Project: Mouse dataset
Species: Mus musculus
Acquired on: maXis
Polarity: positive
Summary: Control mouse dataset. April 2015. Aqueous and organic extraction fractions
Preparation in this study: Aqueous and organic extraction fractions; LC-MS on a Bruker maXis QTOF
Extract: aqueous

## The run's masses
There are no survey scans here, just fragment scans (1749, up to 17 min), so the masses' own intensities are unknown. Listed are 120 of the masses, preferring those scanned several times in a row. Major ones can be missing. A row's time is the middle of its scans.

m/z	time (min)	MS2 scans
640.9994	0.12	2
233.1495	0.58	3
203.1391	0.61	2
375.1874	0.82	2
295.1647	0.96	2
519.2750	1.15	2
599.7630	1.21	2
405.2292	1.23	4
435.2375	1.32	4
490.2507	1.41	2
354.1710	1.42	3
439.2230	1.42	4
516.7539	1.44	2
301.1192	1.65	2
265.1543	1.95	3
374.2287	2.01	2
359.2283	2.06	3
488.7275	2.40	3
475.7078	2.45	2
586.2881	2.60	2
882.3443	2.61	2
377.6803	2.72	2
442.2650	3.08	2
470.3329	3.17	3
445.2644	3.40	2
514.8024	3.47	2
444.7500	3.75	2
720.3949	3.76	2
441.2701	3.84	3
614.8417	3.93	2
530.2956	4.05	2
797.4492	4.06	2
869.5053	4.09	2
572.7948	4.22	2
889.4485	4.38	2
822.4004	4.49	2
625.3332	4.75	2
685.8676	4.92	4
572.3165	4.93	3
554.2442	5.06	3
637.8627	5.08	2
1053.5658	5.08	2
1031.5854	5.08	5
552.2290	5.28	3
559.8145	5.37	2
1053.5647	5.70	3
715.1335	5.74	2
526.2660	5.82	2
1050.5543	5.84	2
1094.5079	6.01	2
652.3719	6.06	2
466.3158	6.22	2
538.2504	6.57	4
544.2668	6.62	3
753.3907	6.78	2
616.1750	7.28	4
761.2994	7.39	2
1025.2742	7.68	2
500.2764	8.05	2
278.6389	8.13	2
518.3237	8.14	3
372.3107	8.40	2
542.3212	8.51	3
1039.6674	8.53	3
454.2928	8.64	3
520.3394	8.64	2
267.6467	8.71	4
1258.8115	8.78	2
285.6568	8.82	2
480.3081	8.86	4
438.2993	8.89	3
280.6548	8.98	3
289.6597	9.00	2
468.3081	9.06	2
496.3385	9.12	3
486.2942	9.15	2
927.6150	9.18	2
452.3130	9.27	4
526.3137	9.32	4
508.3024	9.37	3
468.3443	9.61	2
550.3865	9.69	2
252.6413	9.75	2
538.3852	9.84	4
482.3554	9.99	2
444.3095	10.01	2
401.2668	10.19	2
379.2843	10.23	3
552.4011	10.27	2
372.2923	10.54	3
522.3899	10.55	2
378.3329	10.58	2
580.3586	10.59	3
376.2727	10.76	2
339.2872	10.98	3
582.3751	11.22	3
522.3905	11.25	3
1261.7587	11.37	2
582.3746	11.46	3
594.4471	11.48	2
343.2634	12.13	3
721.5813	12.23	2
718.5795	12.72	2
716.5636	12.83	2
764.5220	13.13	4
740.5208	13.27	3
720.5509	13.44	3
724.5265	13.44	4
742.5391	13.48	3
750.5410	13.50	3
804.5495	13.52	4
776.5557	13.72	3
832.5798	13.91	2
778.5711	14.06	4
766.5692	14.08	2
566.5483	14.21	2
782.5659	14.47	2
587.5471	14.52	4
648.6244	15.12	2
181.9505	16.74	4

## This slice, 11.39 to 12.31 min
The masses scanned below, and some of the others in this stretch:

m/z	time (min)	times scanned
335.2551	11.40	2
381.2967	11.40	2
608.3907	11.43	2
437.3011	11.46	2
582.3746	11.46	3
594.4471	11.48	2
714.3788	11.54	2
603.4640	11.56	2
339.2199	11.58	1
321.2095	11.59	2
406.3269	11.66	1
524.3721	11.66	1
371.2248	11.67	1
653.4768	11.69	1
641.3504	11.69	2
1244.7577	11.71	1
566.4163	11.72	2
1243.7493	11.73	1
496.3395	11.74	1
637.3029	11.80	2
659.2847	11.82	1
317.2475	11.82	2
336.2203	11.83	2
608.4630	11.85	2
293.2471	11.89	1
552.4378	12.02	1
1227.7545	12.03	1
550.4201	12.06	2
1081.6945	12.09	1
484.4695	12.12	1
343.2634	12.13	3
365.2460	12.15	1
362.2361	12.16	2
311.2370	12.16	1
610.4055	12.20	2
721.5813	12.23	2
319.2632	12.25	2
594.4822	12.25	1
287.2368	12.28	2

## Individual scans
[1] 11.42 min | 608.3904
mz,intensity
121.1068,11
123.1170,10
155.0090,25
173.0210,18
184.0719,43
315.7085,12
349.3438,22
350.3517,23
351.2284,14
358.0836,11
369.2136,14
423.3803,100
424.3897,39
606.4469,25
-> A weak lead: LPS 24:1, C30H58NO9P, [M+H]+. (p = 0.66).
Annotated peaks:
  123.1170 C9H15+
  155.0090 C3H8O5P+
  173.0210 C3H10O6P+
  184.0719 C5H15NO4P+
  349.3438 C24H45O+
  351.2284 C17H36O5P+
  369.2136 C19H31NO6+•
  423.3803 C27H51O3+

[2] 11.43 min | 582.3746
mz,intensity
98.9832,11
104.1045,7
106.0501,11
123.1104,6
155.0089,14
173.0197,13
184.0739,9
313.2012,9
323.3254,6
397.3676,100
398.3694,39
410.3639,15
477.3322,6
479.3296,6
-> Likely the lipid LPS 22:0 (C28H56NO9P, [M+H]+). (p = 0.78).
Annotated peaks:
  98.9832 H4O4P+
  106.0501 C3H8NO3+
  173.0197 C3H10O6P+
  184.0739 C5H15NO4P+
  313.2012 C17H29O5+
  397.3676 C25H49O3+
  410.3639 C25H48NO3+
  477.3322 C25H50O6P+

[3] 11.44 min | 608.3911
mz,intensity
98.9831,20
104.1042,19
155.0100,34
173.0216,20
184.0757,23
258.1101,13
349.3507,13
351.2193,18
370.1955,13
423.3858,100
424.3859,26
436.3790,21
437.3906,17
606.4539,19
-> The ion is C30H59NO9P+.

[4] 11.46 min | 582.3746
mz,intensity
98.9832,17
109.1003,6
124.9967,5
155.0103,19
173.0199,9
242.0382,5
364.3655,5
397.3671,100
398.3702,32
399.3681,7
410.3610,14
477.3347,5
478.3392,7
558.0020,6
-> [M+H]+ of LPS 22:0, C28H56NO9P. (p = 0.91).
Annotated peaks:
  98.9832 H4O4P+
  109.1003 C8H13+
  155.0103 C3H8O5P+
  173.0199 C3H10O6P+
  397.3671 C25H49O3+
  410.3610 C25H48NO3+
  477.3347 C25H50O6P+

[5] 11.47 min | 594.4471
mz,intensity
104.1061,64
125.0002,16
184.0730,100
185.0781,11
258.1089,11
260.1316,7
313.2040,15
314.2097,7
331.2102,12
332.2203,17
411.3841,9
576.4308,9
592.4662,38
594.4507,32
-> Lipid: LPC 23:0 (C31H64NO7P, [M+H]+).
Annotated peaks:
  104.1061 C5H14NO+
  125.0002 C2H6O4P+
  184.0730 C5H15NO4P+
  258.1089 C8H21NO6P+
  411.3841 C26H51O3+
  594.4507 precursor

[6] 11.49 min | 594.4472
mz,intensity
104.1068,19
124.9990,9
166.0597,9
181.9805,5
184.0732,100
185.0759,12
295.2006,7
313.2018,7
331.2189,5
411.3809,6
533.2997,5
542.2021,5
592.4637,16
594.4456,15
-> Level 3: LPC 23:0 | C31H64NO7P | [M+H]+. The spectrum gives chain length, not branching or attachment site.
Annotated peaks:
  104.1068 C5H14NO+
  124.9990 C2H6O4P+
  184.0732 C5H15NO4P+
  411.3809 C26H51O3+
  594.4456 precursor

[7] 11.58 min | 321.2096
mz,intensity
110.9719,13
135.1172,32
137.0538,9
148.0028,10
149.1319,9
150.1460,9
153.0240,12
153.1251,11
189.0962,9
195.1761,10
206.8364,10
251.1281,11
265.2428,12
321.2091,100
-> Low-mass fragments fit 149.1319 C11H17+, 135.1172 C10H15+.

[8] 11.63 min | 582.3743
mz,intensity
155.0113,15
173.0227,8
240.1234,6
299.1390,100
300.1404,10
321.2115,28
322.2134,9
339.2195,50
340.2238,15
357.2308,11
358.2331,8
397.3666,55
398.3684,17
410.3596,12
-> Likely the lipid LPS 22:0 (C28H56NO9P, [M+H]+). This scan alone may not settle the call. (p = 0.71).
Annotated peaks:
  240.1234 C12H18NO4+
  299.1390 C15H24O4P+
  358.2331 C15H37NO6P+
  397.3666 C25H49O3+
  410.3596 C25H48NO3+

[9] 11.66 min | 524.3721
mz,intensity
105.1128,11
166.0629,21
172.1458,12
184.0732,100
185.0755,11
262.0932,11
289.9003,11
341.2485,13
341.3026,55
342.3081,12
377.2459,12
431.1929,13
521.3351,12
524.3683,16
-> lysophosphatidylcholine; LPC 18:0; C26H54NO7P; [M+H]+. The spectrum gives chain length, not branching or attachment site.
Annotated peaks:
  166.0629 C5H13NO3P+
  184.0732 C5H15NO4P+
  341.3026 C21H41O3+
  377.2459 C19H38O5P+
  524.3683 precursor

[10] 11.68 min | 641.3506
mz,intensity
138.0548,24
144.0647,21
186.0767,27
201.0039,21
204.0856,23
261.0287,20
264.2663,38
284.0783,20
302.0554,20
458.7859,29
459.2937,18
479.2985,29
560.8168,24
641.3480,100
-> Precursor loses C6H10O5 to 479.2985. Low-mass fragments fit 144.0647 C6H10NO3+.

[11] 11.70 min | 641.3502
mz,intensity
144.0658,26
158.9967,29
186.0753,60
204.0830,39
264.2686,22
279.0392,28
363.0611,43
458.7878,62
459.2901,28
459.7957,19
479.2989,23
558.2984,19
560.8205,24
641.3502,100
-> Precursor loses C6H10O5 to 479.2989. Low-mass fragments fit 144.0658 C6H10NO3+.

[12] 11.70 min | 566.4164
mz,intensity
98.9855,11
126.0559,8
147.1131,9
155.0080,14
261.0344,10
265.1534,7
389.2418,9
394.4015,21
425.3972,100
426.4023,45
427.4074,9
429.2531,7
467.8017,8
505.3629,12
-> [M+H]+ of LPE 24:0, C29H60NO7P (rule-based lipid annotation).
Annotated peaks:
  394.4015 C26H52NO+
  425.3972 C27H53O3+
  505.3629 C27H54O6P+ loss of C2H7NO

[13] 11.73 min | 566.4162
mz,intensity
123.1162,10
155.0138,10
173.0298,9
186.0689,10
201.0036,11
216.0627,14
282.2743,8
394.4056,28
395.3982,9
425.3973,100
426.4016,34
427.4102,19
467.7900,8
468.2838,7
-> lysophosphatidylethanolamine; LPE 24:0; C29H60NO7P; [M+H]+.
Annotated peaks:
  123.1162 C9H15+
  216.0627 C5H15NO6P+
  394.4056 C26H52NO+
  425.3973 C27H53O3+

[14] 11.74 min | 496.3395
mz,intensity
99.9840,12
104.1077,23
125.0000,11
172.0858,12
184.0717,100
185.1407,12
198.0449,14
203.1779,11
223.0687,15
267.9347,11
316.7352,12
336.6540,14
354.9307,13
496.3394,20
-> [M+H]+ of LPC 16:0, C24H50NO7P (rule-based lipid annotation).
Annotated peaks:
  104.1077 C5H14NO+
  125.0000 C2H6O4P+
  184.0717 C5H15NO4P+
  203.1779 C15H23+
  496.3394 precursor

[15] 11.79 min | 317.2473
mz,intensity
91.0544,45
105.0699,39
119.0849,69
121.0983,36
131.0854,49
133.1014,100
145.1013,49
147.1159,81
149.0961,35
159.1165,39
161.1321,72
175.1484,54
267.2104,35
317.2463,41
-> The ion is C21H33O2+. (p = 1.00).
Annotated peaks:
  91.0544 C7H7+
  105.0699 C8H9+
  119.0849 C9H11+
  131.0854 C10H11+
  133.1014 C10H13+
  145.1013 C11H13+
  147.1159 C11H15+
  149.0961 C10H13O+
  159.1165 C12H15+
  161.1321 C12H17+
  175.1484 C13H19+
  267.2104 C20H27+
  317.2463 precursor

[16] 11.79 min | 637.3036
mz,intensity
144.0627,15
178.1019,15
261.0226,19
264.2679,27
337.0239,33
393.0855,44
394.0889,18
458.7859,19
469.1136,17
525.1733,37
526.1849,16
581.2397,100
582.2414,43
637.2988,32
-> Ion formula probably C23H46N6NaO13+. This scan alone may not settle the call. (p = 0.61).
Annotated peaks:
  144.0627 C4H11NNaO3+
  264.2679 C18H34N+
  469.1136 C11H22N6NaO13+
  525.1733 C15H30N6NaO13+
  581.2397 C19H38N6NaO13+ loss of C4H8
  637.2988 precursor
Structure candidates for C23H46N6O13 [M+Na]+, most likely first:
  Neomycin, NCC1OC(OC2C(CO)OC(OC3C(O)C(N)CC(N)C3OC3OC(CN)C(O)C(O)C3N)C2O)C(N)C(O)C1O, p=14%
  other, p=86%

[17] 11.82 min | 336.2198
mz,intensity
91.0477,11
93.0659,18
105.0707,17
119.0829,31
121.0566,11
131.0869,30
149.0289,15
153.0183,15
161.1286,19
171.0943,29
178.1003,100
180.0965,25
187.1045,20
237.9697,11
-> Low-mass fragments fit 105.0707 C8H9+.

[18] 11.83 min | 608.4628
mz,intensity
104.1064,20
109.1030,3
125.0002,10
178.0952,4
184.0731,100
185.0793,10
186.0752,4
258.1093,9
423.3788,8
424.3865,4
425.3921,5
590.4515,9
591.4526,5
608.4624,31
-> LPC 24:0, C32H66NO7P, [M+H]+; lysophosphatidylcholine by its class-specific fragments.
Annotated peaks:
  104.1064 C5H14NO+
  125.0002 C2H6O4P+
  184.0731 C5H15NO4P+
  258.1093 C8H21NO6P+
  590.4515 C32H65NO6P+ loss of H2O
  608.4624 precursor

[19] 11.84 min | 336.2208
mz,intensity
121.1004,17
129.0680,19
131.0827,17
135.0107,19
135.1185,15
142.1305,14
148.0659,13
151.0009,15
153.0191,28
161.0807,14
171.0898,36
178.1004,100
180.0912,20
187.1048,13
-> Low-mass fragments fit 121.1004 C9H13+.

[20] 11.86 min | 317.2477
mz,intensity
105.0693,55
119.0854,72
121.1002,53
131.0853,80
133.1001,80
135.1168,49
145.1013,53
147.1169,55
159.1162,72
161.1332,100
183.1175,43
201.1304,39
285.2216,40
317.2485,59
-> The ion is C21H33O2+. (p = 1.00).
Annotated peaks:
  105.0693 C8H9+
  119.0854 C9H11+
  121.1002 C9H13+
  131.0853 C10H11+
  133.1001 C10H13+
  135.1168 C10H15+
  145.1013 C11H13+
  147.1169 C11H15+
  159.1162 C12H15+
  285.2216 C20H29O+ loss of CH4O
  317.2485 precursor

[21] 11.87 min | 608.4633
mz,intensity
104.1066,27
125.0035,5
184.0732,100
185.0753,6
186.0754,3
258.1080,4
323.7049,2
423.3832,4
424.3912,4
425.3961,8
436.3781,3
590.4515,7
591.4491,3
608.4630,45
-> Lipid: LPC 24:0 (C32H66NO7P, [M+H]+).
Annotated peaks:
  104.1066 C5H14NO+
  184.0732 C5H15NO4P+
  423.3832 C27H51O3+
  425.3961 C27H53O3+
  590.4515 C32H65NO6P+ loss of H2O
  608.4630 precursor

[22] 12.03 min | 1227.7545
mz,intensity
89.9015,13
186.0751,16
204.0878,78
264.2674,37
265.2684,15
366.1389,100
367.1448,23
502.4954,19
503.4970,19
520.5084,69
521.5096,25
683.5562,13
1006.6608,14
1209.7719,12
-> [M+H]+ of C60H110N2O23; a weak lead is CCCCCCCCCCCCCC=CC(O)C(COC1OC(CO)C(OC2OC(COC3OC(CO)C(O)C(O)C3NC(C)=O)C(O)C(OC3OC(CO)C(O)C(O)C3O)C2O)C(O)C1O)NC(=O)CCCCCCCCCCCCCCC or something close to it. (p = 0.51). Class: Sphingolipids.
Annotated peaks:
  186.0751 C8H12NO4+
  204.0878 C11H12N2O2+•
  264.2674 C18H34N+
  366.1389 C14H24NO10+
  502.4954 C34H64NO+
  1006.6608 C52H96NO17+

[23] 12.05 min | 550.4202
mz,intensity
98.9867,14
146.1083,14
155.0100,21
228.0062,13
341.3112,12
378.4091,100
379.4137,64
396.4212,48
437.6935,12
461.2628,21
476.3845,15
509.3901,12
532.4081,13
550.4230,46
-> Ion formula probably C29H61NO6P+. This scan alone may not settle the call.

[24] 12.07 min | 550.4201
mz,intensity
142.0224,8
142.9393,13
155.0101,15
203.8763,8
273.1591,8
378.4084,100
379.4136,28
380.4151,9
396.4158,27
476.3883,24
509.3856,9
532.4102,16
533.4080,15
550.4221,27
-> Likely the lipid LPE O-24:1 (C29H60NO6P, [M+H]+). (p = 0.76).
Annotated peaks:
  155.0101 C3H8O5P+
  273.1591 C14H26O3P+
  378.4084 C26H52N+
  476.3883 C26H55NO4P+ loss of C3H6O2
  532.4102 C29H59NO5P+ loss of H2O
  550.4221 precursor

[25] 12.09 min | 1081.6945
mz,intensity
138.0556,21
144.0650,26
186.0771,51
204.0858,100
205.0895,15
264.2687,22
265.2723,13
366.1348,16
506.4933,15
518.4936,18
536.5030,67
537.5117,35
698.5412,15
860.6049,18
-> Low-mass fragments fit 144.0650 C6H10NO3+, 138.0556 C7H8NO2+.

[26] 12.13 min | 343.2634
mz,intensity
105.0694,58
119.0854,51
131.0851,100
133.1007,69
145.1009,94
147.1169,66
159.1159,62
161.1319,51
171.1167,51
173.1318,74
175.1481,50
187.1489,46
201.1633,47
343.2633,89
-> A weak lead: FA 22:6 methyl ester, C23H34O2, [M+H]+. (p = 0.68).
Annotated peaks:
  105.0694 C8H9+
  119.0854 C9H11+
  131.0851 C10H11+
  133.1007 C10H13+
  145.1009 C11H13+
  147.1169 C11H15+
  159.1159 C12H15+
  161.1319 C12H17+
  171.1167 C13H15+
  173.1318 C13H17+
  175.1481 C13H19+
  187.1489 C14H19+
  201.1633 C15H21+
  343.2633 precursor

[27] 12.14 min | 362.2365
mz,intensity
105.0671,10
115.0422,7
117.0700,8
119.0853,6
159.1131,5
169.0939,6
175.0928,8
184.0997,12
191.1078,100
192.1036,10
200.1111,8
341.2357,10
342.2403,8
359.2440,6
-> Low-mass fragments fit 119.0853 C9H11+, 117.0700 C9H9+.

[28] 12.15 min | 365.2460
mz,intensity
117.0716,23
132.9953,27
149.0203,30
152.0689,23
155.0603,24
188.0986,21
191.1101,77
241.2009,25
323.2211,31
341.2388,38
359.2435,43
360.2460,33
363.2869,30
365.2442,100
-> Elutes with scan 26, and the two masses fit one molecule, C23H34O2, as [M+H]+ there and [M+Na]+ here. That would make the ion C23H34NaO2+.

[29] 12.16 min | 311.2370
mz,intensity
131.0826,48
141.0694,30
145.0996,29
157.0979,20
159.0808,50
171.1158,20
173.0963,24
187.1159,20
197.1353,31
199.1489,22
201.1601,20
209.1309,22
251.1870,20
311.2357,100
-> Ion formula probably C22H31O+.

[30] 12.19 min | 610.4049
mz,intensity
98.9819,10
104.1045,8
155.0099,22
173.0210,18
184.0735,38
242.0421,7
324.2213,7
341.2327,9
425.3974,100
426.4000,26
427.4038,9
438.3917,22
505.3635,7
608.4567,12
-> Likely the lipid LPS 24:0 (C30H60NO9P, [M+H]+). (p = 0.78).
Annotated peaks:
  155.0099 C3H8O5P+
  173.0210 C3H10O6P+
  184.0735 C5H15NO4P+
  242.0421 C6H13NO7P+
  341.2327 C19H33O5+
  425.3974 C27H53O3+
  438.3917 C27H52NO3+
  505.3635 C27H54O6P+

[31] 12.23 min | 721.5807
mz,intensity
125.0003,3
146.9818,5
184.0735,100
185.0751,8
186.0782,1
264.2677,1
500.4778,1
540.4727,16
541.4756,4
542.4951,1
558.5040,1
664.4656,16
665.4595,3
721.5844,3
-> Ion formula probably C39H82N2O7P+. (p = 0.61).
Annotated peaks:
  184.0735 C5H15NO4P+
  721.5844 precursor

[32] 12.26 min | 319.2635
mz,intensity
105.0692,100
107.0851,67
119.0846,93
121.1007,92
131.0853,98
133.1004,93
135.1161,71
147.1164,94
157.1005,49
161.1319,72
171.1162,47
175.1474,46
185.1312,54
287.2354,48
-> [M+H]+ of C21H34O2. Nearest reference: FA 20:4 methyl ester; the fit is partial. Belongs to fatty acid ester.
Annotated peaks:
  105.0692 C8H9+
  107.0851 C8H11+
  119.0846 C9H11+
  121.1007 C9H13+
  131.0853 C10H11+
  133.1004 C10H13+
  135.1161 C10H15+
  147.1164 C11H15+
  161.1319 C12H17+
  171.1162 C13H15+
  175.1474 C13H19+
  287.2354 C20H31O+ loss of CH4O

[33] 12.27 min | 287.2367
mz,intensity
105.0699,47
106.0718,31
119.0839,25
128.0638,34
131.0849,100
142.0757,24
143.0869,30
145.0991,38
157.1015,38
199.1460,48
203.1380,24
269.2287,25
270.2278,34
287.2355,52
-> Low-mass fragments fit 157.1015 C12H13+, 131.0849 C10H11+, 105.0699 C8H9+.

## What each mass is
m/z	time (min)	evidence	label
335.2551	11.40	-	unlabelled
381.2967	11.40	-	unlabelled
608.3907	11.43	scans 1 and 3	tentatively LPS 24:1, C30H58NO9P [M+H]+
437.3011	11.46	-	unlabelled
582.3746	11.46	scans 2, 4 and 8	likely LPS 22:0, C28H56NO9P [M+H]+
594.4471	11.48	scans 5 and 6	LPC 23:0, C31H64NO7P [M+H]+
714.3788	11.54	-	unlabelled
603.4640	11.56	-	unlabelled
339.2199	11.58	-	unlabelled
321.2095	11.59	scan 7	unlabelled
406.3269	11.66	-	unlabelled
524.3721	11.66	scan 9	LPC 18:0, C26H54NO7P [M+H]+
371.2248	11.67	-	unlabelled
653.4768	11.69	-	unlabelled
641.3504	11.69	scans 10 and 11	unlabelled
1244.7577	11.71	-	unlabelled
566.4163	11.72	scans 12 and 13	LPE 24:0, C29H60NO7P [M+H]+
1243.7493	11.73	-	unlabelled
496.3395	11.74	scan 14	LPC 16:0, C24H50NO7P [M+H]+
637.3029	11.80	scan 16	tentatively C23H46N6NaO13+
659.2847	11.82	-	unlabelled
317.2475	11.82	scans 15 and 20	C21H33O2+
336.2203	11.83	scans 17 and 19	unlabelled
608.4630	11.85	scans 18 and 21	LPC 24:0, C32H66NO7P [M+H]+
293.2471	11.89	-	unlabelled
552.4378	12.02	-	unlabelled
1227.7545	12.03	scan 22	tentatively CCCCCCCCCCCCCC=CC(O)C(COC1OC(CO)C(OC2OC(COC3OC(CO)C(O)C(O)C3NC(C)=O)C(O)C(OC3OC(CO)C(O)C(O)C3O)C2O)C(O)C1O)NC(=O)CCCCCCCCCCCCCCC or an isomer, C60H110N2O23 [M+H]+
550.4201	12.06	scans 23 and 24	likely LPE O-24:1, C29H60NO6P [M+H]+
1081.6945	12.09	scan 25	unlabelled
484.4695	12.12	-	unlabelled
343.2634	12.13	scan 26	tentatively FA 22:6 methyl ester, C23H34O2 [M+H]+
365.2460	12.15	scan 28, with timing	probably [M+Na]+ of the molecule that gives 343.2634 (tentatively FA 22:6 methyl ester)
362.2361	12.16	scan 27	unlabelled
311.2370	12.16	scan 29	tentatively C22H31O+
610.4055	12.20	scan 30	likely LPS 24:0, C30H60NO9P [M+H]+
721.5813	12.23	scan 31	tentatively C39H82N2O7P+
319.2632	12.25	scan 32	tentatively FA 20:4 methyl ester or an isomer, C21H34O2 [M+H]+
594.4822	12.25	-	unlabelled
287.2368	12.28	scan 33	unlabelled

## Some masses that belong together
- At 12.13 min, 2 masses probably come from one molecule, tentatively FA 22:6 methyl ester (C23H34O2): 343.2634 [M+H]+ and 365.2460 [M+Na]+.